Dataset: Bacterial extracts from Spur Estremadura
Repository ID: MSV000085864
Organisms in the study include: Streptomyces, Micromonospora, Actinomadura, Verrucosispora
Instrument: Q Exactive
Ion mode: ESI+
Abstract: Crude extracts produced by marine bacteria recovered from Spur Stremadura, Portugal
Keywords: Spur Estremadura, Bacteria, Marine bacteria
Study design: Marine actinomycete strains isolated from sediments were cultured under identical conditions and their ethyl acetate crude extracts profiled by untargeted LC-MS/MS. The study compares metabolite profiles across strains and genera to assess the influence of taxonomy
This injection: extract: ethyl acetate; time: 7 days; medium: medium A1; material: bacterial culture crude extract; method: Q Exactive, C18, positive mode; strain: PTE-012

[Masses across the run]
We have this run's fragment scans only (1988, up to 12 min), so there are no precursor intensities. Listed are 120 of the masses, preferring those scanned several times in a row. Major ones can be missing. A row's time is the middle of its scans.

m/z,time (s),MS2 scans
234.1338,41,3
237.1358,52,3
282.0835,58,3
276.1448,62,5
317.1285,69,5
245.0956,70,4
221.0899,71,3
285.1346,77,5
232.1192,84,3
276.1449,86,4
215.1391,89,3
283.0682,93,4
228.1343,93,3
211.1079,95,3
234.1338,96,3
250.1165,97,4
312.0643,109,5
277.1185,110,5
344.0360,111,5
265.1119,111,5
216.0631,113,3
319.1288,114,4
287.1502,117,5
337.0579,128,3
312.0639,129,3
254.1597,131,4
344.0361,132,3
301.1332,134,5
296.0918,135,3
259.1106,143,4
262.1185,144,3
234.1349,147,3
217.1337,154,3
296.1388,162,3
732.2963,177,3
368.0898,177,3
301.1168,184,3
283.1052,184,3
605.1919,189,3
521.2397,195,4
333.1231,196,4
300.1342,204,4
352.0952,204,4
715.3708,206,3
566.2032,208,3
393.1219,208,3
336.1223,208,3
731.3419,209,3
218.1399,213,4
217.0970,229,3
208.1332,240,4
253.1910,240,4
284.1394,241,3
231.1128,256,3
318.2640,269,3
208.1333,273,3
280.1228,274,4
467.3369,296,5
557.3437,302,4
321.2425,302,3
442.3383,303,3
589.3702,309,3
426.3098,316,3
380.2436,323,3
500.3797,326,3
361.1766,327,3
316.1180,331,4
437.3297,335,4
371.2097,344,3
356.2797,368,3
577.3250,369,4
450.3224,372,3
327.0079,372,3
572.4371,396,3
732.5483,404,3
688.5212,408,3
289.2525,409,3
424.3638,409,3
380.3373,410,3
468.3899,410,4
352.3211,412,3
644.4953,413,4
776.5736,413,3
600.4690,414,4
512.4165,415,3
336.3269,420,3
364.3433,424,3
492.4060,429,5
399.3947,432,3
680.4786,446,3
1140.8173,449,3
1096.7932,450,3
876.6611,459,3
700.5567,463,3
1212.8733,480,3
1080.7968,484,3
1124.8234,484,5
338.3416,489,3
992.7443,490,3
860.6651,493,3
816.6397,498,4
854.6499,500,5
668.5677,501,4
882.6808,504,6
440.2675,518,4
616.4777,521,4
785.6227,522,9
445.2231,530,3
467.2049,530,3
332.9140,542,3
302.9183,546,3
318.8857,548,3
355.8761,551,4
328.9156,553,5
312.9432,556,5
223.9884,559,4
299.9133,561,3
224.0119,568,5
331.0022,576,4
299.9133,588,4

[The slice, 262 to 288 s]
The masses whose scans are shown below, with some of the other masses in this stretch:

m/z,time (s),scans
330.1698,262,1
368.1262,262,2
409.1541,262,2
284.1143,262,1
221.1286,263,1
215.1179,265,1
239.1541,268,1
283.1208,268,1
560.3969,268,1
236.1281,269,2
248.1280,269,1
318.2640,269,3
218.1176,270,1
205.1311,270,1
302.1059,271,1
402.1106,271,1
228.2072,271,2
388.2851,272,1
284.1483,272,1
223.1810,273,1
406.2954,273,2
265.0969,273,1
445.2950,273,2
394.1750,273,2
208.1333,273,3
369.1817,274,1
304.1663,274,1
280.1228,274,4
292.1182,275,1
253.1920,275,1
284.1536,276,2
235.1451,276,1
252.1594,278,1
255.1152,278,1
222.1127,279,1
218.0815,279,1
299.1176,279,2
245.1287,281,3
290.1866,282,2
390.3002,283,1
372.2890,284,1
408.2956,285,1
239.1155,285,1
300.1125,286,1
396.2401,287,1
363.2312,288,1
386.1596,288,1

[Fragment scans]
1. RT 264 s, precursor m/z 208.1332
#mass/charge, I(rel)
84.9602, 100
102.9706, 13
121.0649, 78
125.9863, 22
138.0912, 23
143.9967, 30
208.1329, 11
Composition C12H18NO2+; not identified further. Some main peaks are unassigned, so the spectrum may be mixed.

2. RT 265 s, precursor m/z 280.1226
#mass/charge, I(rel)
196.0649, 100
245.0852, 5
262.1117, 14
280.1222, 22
C12H18N5OS+; most likely C12H17N5OS as [M+H]+. No structure assigned.
Possible structures for C12H17N5OS [M+H]+ (probability):
  CSc1nc(NCC=C(C)CO)c2c(ncn2C)n1 (19%)
  CSc1nc(NCC=C(C)CO)c2ncn(C)c2n1 (in silico) (6%)
  CSc1nc(N(C)CC=C(C)CO)c2[nH]cnc2n1 (in silico) (4%)
  none of these (71%)

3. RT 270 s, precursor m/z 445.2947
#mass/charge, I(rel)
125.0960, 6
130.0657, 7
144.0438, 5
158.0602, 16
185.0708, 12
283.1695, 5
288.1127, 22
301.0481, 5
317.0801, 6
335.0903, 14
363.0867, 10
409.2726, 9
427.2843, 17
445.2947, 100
Best ion formula, uncertain: C27H41O5+.

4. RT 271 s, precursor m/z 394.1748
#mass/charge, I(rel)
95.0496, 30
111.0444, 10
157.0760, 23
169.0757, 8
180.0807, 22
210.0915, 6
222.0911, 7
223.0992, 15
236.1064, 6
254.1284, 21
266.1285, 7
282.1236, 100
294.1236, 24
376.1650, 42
C22H24N3O4+; most likely C22H23N3O4 as [M+H]+. No structure assigned.

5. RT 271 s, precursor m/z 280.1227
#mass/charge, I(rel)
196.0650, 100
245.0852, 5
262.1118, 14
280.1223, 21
C12H18N5OS+; most likely C12H17N5OS as [M+H]+. No structure assigned.
Possible structures for C12H17N5OS [M+H]+ (probability):
  CSc1nc(NCC=C(C)CO)c2c(ncn2C)n1 (19%)
  CSc1nc(NCC=C(C)CO)c2ncn(C)c2n1 (in silico) (6%)
  CSc1nc(N(C)CC=C(C)CO)c2[nH]cnc2n1 (in silico) (4%)
  none of these (71%)

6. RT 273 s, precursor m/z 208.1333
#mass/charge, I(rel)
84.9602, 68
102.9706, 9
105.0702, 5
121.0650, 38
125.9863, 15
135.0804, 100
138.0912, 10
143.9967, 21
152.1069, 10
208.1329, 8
Composition C12H18NO2+; not identified further.

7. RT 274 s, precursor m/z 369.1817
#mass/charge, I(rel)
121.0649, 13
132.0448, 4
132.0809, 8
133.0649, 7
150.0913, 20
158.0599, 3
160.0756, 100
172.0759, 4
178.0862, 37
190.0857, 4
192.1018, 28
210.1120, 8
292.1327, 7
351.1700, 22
C21H25N2O4+; most likely C21H24N2O4 as [M+H]+. No structure assigned.

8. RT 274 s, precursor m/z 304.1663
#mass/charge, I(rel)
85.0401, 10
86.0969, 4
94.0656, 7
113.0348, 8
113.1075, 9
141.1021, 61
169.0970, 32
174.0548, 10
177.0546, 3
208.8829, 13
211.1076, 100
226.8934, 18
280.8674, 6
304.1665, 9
C16H22N3O3+; most likely C16H21N3O3 as [M+H]+. No structure assigned. Likely class: Carboxylic acids and derivatives.
Possible structures for C16H21N3O3 [M+H]+ (probability):
  CC(C)CC1NC(=O)C(CC(=O)Nc2ccccc2)NC1=O (in silico) (16%)
  none of these (84%)

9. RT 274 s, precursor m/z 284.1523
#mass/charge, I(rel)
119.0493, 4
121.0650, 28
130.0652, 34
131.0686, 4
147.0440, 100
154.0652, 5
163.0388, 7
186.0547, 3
Tentative formulas, best first: C14H23ClN3O+, score 0.29; C11H26NO5S+, score 0.14.

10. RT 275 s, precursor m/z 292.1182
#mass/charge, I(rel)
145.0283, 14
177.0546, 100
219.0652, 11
Composition C15H18NO5+; not identified further.

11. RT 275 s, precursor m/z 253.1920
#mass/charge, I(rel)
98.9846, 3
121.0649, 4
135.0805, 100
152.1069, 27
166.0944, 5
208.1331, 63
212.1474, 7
C14H25N2O2+; most likely C14H21NO2 as [M+NH4]+. No structure assigned.

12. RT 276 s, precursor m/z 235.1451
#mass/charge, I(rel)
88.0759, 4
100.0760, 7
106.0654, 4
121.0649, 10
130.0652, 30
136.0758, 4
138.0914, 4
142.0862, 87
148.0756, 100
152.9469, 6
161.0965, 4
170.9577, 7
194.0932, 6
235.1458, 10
C13H19N2O2+; most likely C13H18N2O2 as [M+H]+. No structure assigned.

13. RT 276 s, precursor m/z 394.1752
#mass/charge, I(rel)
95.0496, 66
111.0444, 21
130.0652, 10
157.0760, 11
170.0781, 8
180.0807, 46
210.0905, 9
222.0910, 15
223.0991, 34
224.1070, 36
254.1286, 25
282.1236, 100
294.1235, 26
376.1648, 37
C22H24N3O4+; most likely C22H23N3O4 as [M+H]+. No structure assigned.

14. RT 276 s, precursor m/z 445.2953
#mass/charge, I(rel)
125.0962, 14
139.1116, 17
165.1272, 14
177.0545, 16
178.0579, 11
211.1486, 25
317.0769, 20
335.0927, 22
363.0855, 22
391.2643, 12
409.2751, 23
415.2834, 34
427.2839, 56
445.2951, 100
Best ion formula, uncertain: C27H41O5+.

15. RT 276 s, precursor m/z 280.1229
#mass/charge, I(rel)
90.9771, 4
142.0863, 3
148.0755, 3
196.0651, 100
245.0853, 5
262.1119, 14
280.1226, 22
C12H18N5OS+; most likely C12H17N5OS as [M+H]+. No structure assigned. Likely class: Imidazopyrimidines.

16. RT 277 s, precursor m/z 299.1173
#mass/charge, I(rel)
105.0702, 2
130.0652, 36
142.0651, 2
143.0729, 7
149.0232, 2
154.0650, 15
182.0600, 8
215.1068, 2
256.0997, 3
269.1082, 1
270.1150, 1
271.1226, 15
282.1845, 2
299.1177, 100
Best ion formula, uncertain: C20H15N2O+.

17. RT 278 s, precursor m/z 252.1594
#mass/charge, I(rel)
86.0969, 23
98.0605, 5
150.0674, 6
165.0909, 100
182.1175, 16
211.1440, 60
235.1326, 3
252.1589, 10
[M+H]+ of C14H21NO3; a weak lead is N-[2-(3,4-dimethoxyphenyl)ethyl]-2-methylpropanamide, COc1ccc(CCNC(=O)C(C)C)cc1OC or something close to it. Likely class: Benzene and substituted derivatives.
Possible structures for C14H21NO3 [M+H]+ (probability):
  N-[2-(3,4-dimethoxyphenyl)ethyl]-2-methylpropanamide, COc1ccc(CCNC(=O)C(C)C)cc1OC (34%)
  N-[2-(3,4-dimethoxyphenyl)ethyl]butanamide, CCCC(=O)NCCc1ccc(OC)c(OC)c1 (31%)
  none of these (35%)

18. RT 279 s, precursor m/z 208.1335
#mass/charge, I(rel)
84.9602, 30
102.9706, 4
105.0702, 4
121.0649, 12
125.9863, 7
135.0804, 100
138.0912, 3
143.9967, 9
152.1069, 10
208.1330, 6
Composition C12H18NO2+; not identified further.

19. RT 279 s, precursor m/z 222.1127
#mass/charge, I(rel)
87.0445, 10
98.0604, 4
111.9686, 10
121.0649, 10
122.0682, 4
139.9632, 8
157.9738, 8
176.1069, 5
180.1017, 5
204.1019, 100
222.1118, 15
C12H16NO3+; most likely C12H15NO3 as [M+H]+. No structure assigned.

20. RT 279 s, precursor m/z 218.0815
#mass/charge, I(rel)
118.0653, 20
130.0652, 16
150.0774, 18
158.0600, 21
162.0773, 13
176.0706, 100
[M+H]+ of C12H11NO3; a weak lead is 3-Acetoxyacylindole, CC(=O)OCC(=O)c1c[nH]c2ccccc12 or something close to it.
Possible structures for C12H11NO3 [M+H]+ (probability):
  3-Acetoxyacylindole, CC(=O)OCC(=O)c1c[nH]c2ccccc12 (40%)
  none of these (60%)

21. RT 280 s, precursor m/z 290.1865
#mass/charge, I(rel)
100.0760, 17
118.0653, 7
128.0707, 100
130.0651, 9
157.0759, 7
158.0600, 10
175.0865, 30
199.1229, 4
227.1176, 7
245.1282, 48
Best ion formula, uncertain: C16H24N3O2+.

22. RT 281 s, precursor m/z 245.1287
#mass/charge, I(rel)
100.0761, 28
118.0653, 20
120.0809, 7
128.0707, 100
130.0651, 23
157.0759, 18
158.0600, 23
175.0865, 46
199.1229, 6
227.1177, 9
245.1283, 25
Composition C14H17N2O2+; not identified further.

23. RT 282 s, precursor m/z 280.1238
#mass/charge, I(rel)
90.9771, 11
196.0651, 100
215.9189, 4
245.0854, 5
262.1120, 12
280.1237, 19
C12H18N5OS+; most likely C12H17N5OS as [M+H]+. No structure assigned.
Possible structures for C12H17N5OS [M+H]+ (probability):
  CSc1nc(NCC=C(C)CO)c2c(ncn2C)n1 (19%)
  CSc1nc(NCC=C(C)CO)c2ncn(C)c2n1 (in silico) (6%)
  CSc1nc(N(C)CC=C(C)CO)c2[nH]cnc2n1 (in silico) (4%)
  none of these (71%)

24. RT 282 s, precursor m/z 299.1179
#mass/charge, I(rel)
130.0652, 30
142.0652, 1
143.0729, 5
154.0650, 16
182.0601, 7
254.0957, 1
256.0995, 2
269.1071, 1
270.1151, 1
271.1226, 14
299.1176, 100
Best ion formula, uncertain: C20H15N2O+.

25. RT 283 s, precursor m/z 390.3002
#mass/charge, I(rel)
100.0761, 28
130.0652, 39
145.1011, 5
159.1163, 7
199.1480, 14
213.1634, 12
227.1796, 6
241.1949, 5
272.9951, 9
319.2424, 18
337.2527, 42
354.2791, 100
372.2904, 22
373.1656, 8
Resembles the [M+H-H2O]+ spectrum of glycocholic acid (CC(CCC(=O)NCC(=O)O)C1CCC2C3C(O)CC4CC(O)CCC4(C)C3CC(O)C12C, m/z 448.3057); the precursor differs by -C2H2O2. (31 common, 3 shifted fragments) That gives C24H40NO3+. The scaffold is a hypothesis.

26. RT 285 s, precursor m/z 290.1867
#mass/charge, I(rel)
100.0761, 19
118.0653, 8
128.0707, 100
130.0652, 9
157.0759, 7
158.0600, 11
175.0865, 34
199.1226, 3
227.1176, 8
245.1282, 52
Best ion formula, uncertain: C16H24N3O2+.

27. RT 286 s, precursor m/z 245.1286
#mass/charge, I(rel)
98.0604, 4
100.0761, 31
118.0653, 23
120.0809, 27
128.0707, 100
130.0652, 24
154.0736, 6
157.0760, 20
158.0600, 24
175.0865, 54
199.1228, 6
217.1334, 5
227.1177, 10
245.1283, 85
Composition C14H17N2O2+; not identified further.

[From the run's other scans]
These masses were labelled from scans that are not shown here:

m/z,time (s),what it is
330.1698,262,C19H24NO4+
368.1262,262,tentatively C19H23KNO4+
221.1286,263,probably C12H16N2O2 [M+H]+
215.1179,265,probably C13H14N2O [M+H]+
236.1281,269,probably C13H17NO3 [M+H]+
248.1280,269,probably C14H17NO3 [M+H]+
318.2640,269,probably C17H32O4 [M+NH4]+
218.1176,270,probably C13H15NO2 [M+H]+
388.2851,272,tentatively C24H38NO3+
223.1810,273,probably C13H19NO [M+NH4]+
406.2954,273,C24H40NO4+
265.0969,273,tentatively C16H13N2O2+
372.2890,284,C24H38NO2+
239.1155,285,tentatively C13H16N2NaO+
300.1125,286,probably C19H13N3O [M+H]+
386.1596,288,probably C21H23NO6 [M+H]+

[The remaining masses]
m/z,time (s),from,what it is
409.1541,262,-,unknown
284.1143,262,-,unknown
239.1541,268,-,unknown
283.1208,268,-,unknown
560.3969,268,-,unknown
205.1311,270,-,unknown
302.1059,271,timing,probably [M+Na]+ of the molecule that gives 280.1228 (C12H17N5OS)
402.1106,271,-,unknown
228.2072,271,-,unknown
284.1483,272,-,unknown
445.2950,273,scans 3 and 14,tentatively C27H41O5+
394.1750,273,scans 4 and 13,probably C22H23N3O4 [M+H]+
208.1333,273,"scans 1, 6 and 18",probably C12H18NO2+ (the spectrum may be mixed)
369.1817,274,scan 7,probably C21H24N2O4 [M+H]+
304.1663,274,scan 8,probably C16H21N3O3 [M+H]+
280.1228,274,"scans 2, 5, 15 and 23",probably C12H17N5OS [M+H]+
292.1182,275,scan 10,C15H18NO5+
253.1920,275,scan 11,probably C14H21NO2 [M+NH4]+
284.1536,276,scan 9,unknown
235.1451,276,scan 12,probably C13H18N2O2 [M+H]+
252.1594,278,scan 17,"tentatively N-[2-(3,4-dimethoxyphenyl)ethyl]-2-methylpropanamide or an isomer, C14H21NO3 [M+H]+"
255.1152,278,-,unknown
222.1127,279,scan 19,probably C12H15NO3 [M+H]+
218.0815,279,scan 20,"tentatively 3-Acetoxyacylindole or an isomer, C12H11NO3 [M+H]+"
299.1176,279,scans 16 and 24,tentatively C20H15N2O+
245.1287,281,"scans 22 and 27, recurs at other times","C14H17N2O2+ (perhaps background, or a peak's tail)"
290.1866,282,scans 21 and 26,tentatively C16H24N3O2+
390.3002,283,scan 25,C24H40NO3+
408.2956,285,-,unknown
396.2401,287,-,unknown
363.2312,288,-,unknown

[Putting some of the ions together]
- At 274 s, 2 masses probably come from one molecule, C12H17N5OS: 280.1228 [M+H]+ and 302.1059 [M+Na]+.